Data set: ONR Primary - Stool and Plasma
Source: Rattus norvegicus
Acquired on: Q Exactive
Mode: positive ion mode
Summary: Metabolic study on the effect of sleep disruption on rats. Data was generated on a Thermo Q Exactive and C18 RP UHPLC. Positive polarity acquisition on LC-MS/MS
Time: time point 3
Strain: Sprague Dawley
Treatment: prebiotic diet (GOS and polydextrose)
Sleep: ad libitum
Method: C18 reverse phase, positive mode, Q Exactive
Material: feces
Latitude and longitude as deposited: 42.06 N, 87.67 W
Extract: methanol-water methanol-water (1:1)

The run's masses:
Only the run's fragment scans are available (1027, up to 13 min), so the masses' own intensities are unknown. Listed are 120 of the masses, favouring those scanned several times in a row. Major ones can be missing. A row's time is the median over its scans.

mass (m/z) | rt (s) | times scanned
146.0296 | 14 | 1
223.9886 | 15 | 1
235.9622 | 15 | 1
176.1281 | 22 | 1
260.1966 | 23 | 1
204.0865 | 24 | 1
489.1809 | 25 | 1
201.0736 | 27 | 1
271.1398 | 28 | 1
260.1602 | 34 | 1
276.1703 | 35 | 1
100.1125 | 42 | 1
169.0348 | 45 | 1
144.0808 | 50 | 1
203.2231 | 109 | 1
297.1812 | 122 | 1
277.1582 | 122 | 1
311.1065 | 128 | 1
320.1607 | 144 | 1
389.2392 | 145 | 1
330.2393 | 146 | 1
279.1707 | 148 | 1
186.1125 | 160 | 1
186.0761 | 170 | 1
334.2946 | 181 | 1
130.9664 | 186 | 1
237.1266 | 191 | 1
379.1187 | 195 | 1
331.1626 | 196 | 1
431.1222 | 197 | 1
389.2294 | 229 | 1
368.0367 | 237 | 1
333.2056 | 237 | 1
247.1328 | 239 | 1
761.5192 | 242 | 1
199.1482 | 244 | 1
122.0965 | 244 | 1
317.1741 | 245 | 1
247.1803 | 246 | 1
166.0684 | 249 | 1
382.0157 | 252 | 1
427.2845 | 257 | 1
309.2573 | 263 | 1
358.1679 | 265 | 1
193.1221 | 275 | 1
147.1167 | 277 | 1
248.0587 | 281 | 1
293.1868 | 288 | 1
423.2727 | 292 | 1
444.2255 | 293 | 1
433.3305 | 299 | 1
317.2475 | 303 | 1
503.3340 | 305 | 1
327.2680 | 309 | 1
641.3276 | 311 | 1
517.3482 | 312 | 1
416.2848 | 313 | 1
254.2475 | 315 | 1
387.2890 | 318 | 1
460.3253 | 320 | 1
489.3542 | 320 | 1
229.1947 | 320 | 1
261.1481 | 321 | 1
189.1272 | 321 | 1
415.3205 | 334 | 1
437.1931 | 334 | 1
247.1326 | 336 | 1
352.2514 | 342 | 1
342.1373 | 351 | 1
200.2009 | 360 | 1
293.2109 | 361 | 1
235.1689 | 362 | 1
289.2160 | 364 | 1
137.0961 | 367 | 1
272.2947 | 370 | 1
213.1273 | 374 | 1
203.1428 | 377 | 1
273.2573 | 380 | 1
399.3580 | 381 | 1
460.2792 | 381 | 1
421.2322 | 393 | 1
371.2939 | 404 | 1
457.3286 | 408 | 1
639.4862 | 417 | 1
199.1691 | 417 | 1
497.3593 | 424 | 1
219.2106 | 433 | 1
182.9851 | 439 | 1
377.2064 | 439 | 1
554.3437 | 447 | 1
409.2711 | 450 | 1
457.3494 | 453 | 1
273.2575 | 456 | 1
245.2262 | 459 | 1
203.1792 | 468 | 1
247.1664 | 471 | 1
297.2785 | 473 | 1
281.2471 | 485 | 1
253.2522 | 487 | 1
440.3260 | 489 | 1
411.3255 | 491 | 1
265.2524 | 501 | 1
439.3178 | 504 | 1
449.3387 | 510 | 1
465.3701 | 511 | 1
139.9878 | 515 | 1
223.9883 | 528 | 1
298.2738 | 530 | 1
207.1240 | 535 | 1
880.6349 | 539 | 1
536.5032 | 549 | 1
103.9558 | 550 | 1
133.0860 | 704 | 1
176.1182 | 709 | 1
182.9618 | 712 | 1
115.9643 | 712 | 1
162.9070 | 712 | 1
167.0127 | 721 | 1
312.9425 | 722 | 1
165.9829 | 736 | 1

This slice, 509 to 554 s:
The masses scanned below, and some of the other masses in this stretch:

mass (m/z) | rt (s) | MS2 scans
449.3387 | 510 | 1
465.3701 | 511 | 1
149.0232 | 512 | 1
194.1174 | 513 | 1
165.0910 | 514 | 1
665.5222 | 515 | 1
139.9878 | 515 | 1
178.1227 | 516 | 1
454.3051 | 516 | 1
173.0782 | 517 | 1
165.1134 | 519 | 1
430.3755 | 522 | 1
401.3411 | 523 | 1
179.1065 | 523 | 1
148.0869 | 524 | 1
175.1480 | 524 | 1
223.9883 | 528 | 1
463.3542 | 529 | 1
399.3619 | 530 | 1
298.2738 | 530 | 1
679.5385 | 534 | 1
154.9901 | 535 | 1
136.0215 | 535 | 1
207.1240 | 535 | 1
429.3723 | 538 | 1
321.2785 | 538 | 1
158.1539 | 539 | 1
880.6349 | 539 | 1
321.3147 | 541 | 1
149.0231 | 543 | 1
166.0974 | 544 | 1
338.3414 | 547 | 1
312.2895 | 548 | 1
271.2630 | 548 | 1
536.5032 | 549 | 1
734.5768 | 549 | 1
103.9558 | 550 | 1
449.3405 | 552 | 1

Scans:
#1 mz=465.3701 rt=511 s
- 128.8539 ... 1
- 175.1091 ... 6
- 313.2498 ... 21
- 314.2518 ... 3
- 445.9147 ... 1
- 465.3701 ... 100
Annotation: Likely formula C30H50O2 ([M+Na]+, ion C30H50NaO2+). Estimated probability 0.88. Likely class: Prenol lipids.
Assigned peaks:
  465.3701 C30H50NaO2+ precursor
  313.2498 C20H34NaO+
  175.1091 C10H16NaO+

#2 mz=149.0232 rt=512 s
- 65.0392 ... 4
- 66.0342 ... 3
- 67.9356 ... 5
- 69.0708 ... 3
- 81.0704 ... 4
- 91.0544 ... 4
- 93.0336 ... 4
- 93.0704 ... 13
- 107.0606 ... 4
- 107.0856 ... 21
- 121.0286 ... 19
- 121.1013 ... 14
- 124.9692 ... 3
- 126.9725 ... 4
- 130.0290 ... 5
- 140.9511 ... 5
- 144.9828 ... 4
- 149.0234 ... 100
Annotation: Best ion formula, uncertain: C8H5O3+.

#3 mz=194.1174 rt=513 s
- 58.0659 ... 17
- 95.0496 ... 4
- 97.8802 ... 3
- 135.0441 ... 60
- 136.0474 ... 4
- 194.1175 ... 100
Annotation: Best ion formula, uncertain: C11H16NO2+. Estimated probability 0.66.
Candidates for C11H16NO2 [M]+, with the chance of each:
  47% (3-carboxyphenyl)methyl-trimethylazanium, C[N+](C)(C)Cc1cccc(C(=O)O)c1
  5% (4-carboxyphenyl)methyl-trimethylazanium, C[N+](C)(C)Cc1ccc(C(=O)O)cc1
  48% none of these
Assigned peaks:
  194.1175 C11H16NO2+ precursor
  135.0441 C8H7O2+ (C3H9N lost)
  95.0496 C6H7O+ (C5H9NO lost)
  58.0659 C3H8N+

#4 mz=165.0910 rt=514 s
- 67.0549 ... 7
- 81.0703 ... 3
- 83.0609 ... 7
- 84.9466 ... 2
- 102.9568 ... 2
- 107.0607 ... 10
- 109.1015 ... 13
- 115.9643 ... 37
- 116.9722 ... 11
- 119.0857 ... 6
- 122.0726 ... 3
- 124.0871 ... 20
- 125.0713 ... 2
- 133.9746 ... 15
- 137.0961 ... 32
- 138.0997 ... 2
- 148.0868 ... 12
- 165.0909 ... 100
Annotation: Best ion formula, uncertain: C10H13O2+.

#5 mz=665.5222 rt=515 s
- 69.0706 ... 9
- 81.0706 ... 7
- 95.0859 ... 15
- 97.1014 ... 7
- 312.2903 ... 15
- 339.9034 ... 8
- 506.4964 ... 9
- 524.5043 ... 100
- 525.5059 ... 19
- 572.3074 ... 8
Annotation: Likely formula C35H73N2O7P ([M+H]+, ion C35H74N2O7P+). Estimated probability 0.94. Likely class: Organic phosphoric acids and derivatives.
Assigned peaks:
  524.5043 C33H66NO3+
  312.2903 C19H38NO2+
  97.1014 C7H13+
  95.0859 C7H11+
  81.0706 C6H9+
  69.0706 C5H9+

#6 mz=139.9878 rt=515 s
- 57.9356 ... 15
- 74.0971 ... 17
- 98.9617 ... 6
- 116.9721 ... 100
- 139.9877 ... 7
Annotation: Likely inorganic or metal-containing ion. Estimated probability 0.80.

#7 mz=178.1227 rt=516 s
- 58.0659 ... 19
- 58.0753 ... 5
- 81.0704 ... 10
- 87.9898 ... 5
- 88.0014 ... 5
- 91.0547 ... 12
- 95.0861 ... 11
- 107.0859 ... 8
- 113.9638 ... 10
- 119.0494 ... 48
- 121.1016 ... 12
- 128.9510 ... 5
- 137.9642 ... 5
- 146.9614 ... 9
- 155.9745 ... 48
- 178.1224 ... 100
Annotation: Likely formula C11H16NO ([M]+, ion C11H16NO+). Estimated probability 0.85.
Candidates for C11H16NO [M]+, with the chance of each:
  35% (2-formylphenyl)methyl-trimethylazanium, C[N+](C)(C)Cc1ccccc1C=O
  14% trimethyl(phenacyl)azanium, C[N+](C)(C)CC(=O)c1ccccc1
  12% (3-formylphenyl)methyl-trimethylazanium, C[N+](C)(C)Cc1cccc(C=O)c1
  10% (4-formylphenyl)methyl-trimethylazanium, C[N+](C)(C)Cc1ccc(C=O)cc1
  29% none of these
Assigned peaks:
  178.1224 C11H16NO+ precursor
  121.1016 C9H13+ (C2H3NO lost)
  119.0494 C8H7O+ (C3H9N lost)
  107.0859 C8H11+ (C3H5NO lost)
  95.0861 C7H11+ (C4H5NO lost)
  91.0547 C7H7+ (C4H9NO lost)
  81.0704 C6H9+ (C5H7NO lost)
  58.0659 C3H8N+

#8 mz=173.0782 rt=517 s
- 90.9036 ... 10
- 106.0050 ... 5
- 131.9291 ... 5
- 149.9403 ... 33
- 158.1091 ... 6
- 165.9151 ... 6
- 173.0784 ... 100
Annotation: Likely inorganic or metal-containing ion. Estimated probability 0.80.

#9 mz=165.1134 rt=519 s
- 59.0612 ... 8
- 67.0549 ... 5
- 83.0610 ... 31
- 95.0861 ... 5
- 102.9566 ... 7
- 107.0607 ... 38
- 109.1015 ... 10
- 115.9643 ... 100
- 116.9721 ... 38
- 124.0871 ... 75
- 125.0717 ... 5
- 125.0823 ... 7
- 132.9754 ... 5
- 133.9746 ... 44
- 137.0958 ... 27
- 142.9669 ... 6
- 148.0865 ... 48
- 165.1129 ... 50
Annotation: Best ion formula, uncertain: C8H13N4+. Estimated probability 0.88.
Assigned peaks:
  165.1129 C8H13N4+ precursor
  148.0865 C8H10N3+ (NH3 lost)
  137.0958 C7H11N3+•
  125.0823 C5H9N4+ (C3H4 lost)
  124.0871 C6H10N3+ (C2H3N lost)
  107.0607 C6H7N2+ (C2H6N2 lost)
  83.0610 C4H7N2+ (C4H6N2 lost)
  67.0549 C5H7+ (C3H6N4 lost)
  59.0612 C2H7N2+

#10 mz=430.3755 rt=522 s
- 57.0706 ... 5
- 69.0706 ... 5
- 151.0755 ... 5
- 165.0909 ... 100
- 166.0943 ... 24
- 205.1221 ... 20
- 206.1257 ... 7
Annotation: Likely formula C29H48O2 ([M+H]+, ion C29H49O2+). Estimated probability 0.77. Likely class: Prenol lipids. What was isolated is the M+1 isotope of that ion.

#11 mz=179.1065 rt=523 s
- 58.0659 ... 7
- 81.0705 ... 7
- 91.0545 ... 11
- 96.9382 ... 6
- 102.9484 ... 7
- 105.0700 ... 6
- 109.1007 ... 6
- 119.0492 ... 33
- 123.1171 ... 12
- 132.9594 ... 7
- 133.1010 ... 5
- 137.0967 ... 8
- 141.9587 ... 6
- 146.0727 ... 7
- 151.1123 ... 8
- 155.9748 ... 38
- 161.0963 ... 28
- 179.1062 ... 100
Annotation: Likely formula C11H14O2 ([M+H]+, ion C11H15O2+). Estimated probability 0.90.
Assigned peaks:
  179.1062 C11H15O2+ precursor
  161.0963 C11H13O+ (H2O lost)
  151.1123 C10H15O+ (CO lost)
  146.0727 C10H10O+•
  137.0967 C9H13O+ (C2H2O lost)
  133.1010 C10H13+ (CH2O2 lost)
  123.1171 C9H15+ (C2O2 lost)
  119.0492 C8H7O+ (C3H8O lost)
  109.1007 C8H13+ (C3H2O2 lost)
  105.0700 C8H9+ (C3H6O2 lost)
  91.0545 C7H7+ (C4H8O2 lost)
  81.0705 C6H9+ (C5H6O2 lost)

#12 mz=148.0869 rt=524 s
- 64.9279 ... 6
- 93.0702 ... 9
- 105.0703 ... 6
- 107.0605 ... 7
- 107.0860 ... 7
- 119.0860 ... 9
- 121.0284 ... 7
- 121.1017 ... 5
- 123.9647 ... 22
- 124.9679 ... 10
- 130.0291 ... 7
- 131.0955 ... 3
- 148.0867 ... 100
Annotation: Best ion formula, uncertain: C8H10N3+. A better scan would help confirm this.

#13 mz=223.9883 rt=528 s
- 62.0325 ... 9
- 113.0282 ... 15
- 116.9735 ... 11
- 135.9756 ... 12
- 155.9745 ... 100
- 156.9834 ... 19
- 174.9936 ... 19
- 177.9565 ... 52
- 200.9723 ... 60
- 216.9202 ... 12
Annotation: Likely inorganic or metal-containing ion. Estimated probability 0.80.

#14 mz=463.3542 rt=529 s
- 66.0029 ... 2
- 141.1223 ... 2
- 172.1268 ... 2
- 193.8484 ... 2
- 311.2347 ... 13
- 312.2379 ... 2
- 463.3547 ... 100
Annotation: Best ion formula, uncertain: C30H48NaO2+. Estimated probability 0.62.
Assigned peaks:
  463.3547 C30H48NaO2+ precursor
  311.2347 C20H32NaO+

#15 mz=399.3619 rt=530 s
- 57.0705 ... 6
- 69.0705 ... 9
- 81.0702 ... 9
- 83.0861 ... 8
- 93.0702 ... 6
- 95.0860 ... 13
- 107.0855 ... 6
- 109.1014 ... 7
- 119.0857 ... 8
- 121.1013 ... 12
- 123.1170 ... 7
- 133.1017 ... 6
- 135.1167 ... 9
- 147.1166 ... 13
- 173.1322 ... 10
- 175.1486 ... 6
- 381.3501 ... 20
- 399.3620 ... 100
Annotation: The ion is C28H47O+. Estimated probability 1.00. Likely class: Steroids and steroid derivatives.
Candidates for C28H46O [M+H]+, with the chance of each:
  20% CC(C)CCCC(C)C1CCC2C3=CC(=O)C4CC(C)CCC4(C)C3CCC21C
  6% 4alpha-methyl-5alpha-cholest-7-en-3-one, CC(C)CCCC(C)C1CCC2C3=CCC4C(C)C(=O)CCC4(C)C3CCC21C
  4% C=C1CCC(O)CC1=C(C)C=C1CCCC2(C)C1CCC2C(C)CCCC(C)C
  4% CC(C)CCCC(C)C1CCC2C3CC(=O)C45CC4CCCC5(C)C3CCC12C
  66% none of these
Assigned peaks:
  399.3620 C28H47O+ precursor
  175.1486 C13H19+
  173.1322 C13H17+
  147.1166 C11H15+
  135.1167 C10H15+
  133.1017 C10H13+
  123.1170 C9H15+
  121.1013 C9H13+
  119.0857 C9H11+
  109.1014 C8H13+
  107.0855 C8H11+
  95.0860 C7H11+
  93.0702 C7H9+
  83.0861 C6H11+
  81.0702 C6H9+
  69.0705 C5H9+
  57.0705 C4H9+

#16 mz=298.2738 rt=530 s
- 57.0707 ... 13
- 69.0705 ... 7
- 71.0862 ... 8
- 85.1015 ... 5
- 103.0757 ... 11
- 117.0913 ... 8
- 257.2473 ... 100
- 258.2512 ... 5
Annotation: The ion is C18H36NO2+. Estimated probability 0.98.
Assigned peaks:
  257.2473 C16H33O2+ (C2H3N lost)
  117.0913 C6H13O2+
  103.0757 C5H11O2+
  85.1015 C6H13+
  71.0862 C5H11+
  69.0705 C5H9+
  57.0707 C4H9+

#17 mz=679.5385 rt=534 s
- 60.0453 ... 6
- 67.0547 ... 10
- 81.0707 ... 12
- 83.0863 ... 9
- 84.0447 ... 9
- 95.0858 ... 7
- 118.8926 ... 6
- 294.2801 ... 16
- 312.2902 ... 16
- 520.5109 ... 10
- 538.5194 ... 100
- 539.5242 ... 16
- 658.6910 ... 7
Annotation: Likely formula C36H75N2O7P ([M+H]+, ion C36H76N2O7P+). Estimated probability 0.94. Likely class: Organic phosphoric acids and derivatives.
Assigned peaks:
  538.5194 C34H68NO3+
  520.5109 C34H66NO2+
  312.2902 C19H38NO2+
  294.2801 C19H36NO+
  95.0858 C7H11+
  84.0447 C4H6NO+
  83.0863 C6H11+
  81.0707 C6H9+
  67.0547 C5H7+
  60.0453 C2H6NO+

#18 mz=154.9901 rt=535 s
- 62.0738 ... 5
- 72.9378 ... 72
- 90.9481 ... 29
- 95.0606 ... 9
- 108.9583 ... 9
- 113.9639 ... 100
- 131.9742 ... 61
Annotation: Likely inorganic or metal-containing ion. Estimated probability 0.80.

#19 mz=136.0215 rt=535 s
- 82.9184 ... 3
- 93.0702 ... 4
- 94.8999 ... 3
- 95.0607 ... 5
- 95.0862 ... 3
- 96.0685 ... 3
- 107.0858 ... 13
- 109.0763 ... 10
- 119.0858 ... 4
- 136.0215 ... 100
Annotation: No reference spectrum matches. No confident formula.

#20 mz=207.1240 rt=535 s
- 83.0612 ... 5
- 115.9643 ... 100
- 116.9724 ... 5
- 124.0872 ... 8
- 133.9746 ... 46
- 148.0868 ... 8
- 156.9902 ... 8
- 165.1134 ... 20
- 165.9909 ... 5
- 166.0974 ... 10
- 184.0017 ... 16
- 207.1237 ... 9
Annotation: The ion is C10H15N4O+. This ion alone may not settle the call. Some main peaks are unassigned, so the spectrum may be mixed.

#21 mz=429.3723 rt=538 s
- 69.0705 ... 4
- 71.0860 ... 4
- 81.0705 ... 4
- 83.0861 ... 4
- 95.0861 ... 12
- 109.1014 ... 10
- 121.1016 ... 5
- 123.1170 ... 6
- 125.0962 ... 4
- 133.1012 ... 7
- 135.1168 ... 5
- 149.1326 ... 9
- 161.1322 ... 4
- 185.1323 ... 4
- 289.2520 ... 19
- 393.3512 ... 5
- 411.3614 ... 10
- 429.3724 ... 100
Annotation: Likely formula C29H48O2 ([M+H]+, ion C29H49O2+). Estimated probability 0.89. Likely class: Steroids and steroid derivatives.
Assigned peaks:
  429.3724 C29H49O2+ precursor
  393.3512 C29H45+ (2 H2O lost)
  185.1323 C14H17+
  161.1322 C12H17+
  149.1326 C11H17+
  135.1168 C10H15+
  133.1012 C10H13+
  125.0962 C8H13O+
  123.1170 C9H15+
  121.1016 C9H13+
  109.1014 C8H13+
  95.0861 C7H11+
  83.0861 C6H11+
  81.0705 C6H9+
  71.0860 C5H11+
  69.0705 C5H9+

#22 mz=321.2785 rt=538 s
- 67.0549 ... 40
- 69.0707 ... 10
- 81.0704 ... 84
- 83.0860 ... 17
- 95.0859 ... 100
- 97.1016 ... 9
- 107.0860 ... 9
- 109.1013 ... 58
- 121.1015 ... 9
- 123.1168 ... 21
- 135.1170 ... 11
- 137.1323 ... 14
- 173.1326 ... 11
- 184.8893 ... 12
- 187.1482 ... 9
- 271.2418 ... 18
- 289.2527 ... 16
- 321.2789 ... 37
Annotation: A weak lead: FA 20:2;O methyl ester, C21H38O3, [M+H-H2O]+. Estimated probability 0.84.
Assigned peaks:
  321.2789 C21H37O2+ precursor
  289.2527 C20H33O+ (CH4O lost)
  271.2418 C20H31+
  173.1326 C13H17+
  137.1323 C10H17+
  135.1170 C10H15+
  123.1168 C9H15+
  121.1015 C9H13+
  109.1013 C8H13+
  107.0860 C8H11+
  97.1016 C7H13+
  95.0859 C7H11+
  83.0860 C6H11+
  81.0704 C6H9+
  69.0707 C5H9+
  67.0549 C5H7+

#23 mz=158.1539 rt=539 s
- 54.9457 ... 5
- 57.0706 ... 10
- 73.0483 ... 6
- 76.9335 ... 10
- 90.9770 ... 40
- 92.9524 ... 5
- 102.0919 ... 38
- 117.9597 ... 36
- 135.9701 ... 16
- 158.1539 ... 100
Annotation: Likely formula C9H19NO ([M+H]+, ion C9H20NO+).

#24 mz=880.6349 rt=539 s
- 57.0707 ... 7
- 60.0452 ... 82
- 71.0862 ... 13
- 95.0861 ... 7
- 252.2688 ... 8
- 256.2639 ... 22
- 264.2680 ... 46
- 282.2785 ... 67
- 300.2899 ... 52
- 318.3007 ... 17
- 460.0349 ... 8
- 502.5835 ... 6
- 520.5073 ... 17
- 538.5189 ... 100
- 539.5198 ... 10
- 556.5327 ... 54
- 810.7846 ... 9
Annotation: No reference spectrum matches. No confident formula. Mass differences fit C12H20O10 to 556.5327. Small ions: 95.0861 C7H11+.

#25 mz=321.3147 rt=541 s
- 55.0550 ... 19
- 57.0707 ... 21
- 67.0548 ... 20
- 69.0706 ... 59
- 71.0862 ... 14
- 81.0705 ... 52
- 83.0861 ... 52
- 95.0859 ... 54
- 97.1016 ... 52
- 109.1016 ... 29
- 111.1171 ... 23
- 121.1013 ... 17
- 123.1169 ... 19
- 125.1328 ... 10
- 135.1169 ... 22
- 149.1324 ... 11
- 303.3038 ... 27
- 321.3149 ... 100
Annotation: Likely formula C22H42O2 ([M+H-H2O]+, ion C22H41O+). Estimated probability 0.86. Likely class: Fatty Acyls.
Assigned peaks:
  321.3149 C22H41O+ precursor
  149.1324 C11H17+
  135.1169 C10H15+
  125.1328 C9H17+
  123.1169 C9H15+
  121.1013 C9H13+
  111.1171 C8H15+
  109.1016 C8H13+
  97.1016 C7H13+
  95.0859 C7H11+
  83.0861 C6H11+
  81.0705 C6H9+
  71.0862 C5H11+
  69.0706 C5H9+
  67.0548 C5H7+
  57.0707 C4H9+
  55.0550 C4H7+

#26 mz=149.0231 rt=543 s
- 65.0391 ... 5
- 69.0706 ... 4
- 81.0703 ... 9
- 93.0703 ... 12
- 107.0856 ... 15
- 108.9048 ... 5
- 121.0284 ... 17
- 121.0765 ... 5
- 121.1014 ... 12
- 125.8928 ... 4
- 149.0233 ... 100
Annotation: The ion is C8H5O3+.

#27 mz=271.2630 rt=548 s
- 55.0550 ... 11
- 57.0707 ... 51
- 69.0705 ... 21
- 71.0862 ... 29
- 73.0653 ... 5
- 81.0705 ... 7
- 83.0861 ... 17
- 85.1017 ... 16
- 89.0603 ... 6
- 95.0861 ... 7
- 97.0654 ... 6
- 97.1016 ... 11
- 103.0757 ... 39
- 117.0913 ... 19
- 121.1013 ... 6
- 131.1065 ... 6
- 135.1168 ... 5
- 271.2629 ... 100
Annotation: The ion is C17H35O2+. Estimated probability 1.00. Likely class: Fatty Acyls.
Assigned peaks:
  271.2629 C17H35O2+ precursor
  135.1168 C10H15+
  131.1065 C7H15O2+
  121.1013 C9H13+
  117.0913 C6H13O2+
  103.0757 C5H11O2+
  97.1016 C7H13+
  97.0654 C6H9O+
  95.0861 C7H11+
  85.1017 C6H13+
  83.0861 C6H11+
  81.0705 C6H9+
  73.0653 C4H9O+
  71.0862 C5H11+
  69.0705 C5H9+
  57.0707 C4H9+
  55.0550 C4H7+

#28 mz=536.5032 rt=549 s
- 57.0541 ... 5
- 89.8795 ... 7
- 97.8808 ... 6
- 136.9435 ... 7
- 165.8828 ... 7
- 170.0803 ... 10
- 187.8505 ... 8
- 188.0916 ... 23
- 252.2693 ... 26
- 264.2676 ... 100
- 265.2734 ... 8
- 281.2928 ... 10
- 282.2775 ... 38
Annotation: The ion is C34H66NO3+. A better scan would help confirm this.

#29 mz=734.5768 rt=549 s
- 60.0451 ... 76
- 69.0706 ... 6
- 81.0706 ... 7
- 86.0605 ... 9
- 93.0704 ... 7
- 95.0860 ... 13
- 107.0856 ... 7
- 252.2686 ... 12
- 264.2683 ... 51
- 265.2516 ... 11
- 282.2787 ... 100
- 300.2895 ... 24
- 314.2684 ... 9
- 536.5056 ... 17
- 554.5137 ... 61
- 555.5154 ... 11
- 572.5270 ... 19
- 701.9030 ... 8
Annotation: Likely formula C40H79NO10 ([M+H]+, ion C40H80NO10+). Estimated probability 0.98.
Assigned peaks:
  572.5270 C34H70NO5+
  554.5137 C34H68NO4+
  536.5056 C34H66NO3+
  300.2895 C18H38NO2+
  282.2787 C18H36NO+
  264.2683 C18H34N+
  252.2686 C17H34N+
  107.0856 C8H11+
  95.0860 C7H11+
  93.0704 C7H9+
  86.0605 C4H8NO+
  81.0706 C6H9+
  69.0706 C5H9+
  60.0451 C2H6NO+

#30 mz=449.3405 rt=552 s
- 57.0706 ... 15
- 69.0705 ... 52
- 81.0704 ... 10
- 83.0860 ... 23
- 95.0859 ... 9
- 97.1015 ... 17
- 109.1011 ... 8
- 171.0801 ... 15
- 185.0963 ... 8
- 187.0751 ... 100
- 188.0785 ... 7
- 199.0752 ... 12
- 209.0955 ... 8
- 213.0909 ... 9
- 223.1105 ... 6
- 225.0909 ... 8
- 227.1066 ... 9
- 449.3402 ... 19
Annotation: The ion is C31H45O2+. Estimated probability 0.91. Likely class: Prenol lipids.
Assigned peaks:
  449.3402 C31H45O2+ precursor
  227.1066 C15H15O2+
  225.0909 C15H13O2+
  213.0909 C14H13O2+
  209.0955 C15H13O+
  199.0752 C13H11O2+
  187.0751 C12H11O2+
  185.0963 C13H13O+
  171.0801 C12H11O+
  109.1011 C8H13+
  97.1015 C7H13+
  95.0859 C7H11+
  83.0860 C6H11+
  81.0704 C6H9+
  69.0705 C5H9+
  57.0706 C4H9+

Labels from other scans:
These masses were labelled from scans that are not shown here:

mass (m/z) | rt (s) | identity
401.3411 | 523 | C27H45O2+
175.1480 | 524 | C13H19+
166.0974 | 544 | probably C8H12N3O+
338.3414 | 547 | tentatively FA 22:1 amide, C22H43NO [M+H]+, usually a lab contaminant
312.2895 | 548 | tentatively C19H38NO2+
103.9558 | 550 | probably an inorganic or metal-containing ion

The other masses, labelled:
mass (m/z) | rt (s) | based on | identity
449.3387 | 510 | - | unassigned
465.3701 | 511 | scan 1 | probably C30H50O2 [M+Na]+
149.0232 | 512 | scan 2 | tentatively C8H5O3+
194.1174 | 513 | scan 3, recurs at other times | tentatively C11H16NO2+ (perhaps background, or a peak's tail)
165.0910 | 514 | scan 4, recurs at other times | tentatively C10H13O2+ (perhaps background, or a peak's tail)
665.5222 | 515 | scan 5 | probably C35H73N2O7P [M+H]+
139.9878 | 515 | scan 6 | probably an inorganic or metal-containing ion
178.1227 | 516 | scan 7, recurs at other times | probably C11H16NO [M]+ (perhaps background, or a peak's tail)
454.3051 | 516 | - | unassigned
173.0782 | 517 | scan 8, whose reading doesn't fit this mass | unassigned
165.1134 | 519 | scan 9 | tentatively C8H13N4+
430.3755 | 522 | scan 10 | perhaps an isotope peak of C29H49O2+
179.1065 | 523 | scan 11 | probably C11H14O2 [M+H]+
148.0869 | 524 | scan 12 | tentatively C8H10N3+
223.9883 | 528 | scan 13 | probably an inorganic or metal-containing ion
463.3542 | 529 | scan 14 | tentatively C30H48NaO2+
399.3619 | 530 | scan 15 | C28H47O+
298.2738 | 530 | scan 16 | C18H36NO2+
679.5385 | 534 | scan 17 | probably C36H75N2O7P [M+H]+
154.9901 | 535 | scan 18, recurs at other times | probably an inorganic or metal-containing ion (perhaps background, or a peak's tail)
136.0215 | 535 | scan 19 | unassigned
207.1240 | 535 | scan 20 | probably C10H15N4O+ (the spectrum may be mixed)
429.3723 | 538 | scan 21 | probably C29H48O2 [M+H]+
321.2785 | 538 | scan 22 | tentatively FA 20:2;O methyl ester, C21H38O3 [M+H-H2O]+
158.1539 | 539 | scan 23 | probably C9H19NO [M+H]+
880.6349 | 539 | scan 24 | unassigned
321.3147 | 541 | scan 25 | probably C22H42O2 [M+H-H2O]+
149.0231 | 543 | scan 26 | probably C8H5O3+
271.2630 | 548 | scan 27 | C17H35O2+
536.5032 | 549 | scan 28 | probably C34H66NO3+
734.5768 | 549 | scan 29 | probably C40H79NO10 [M+H]+
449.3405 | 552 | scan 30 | C31H45O2+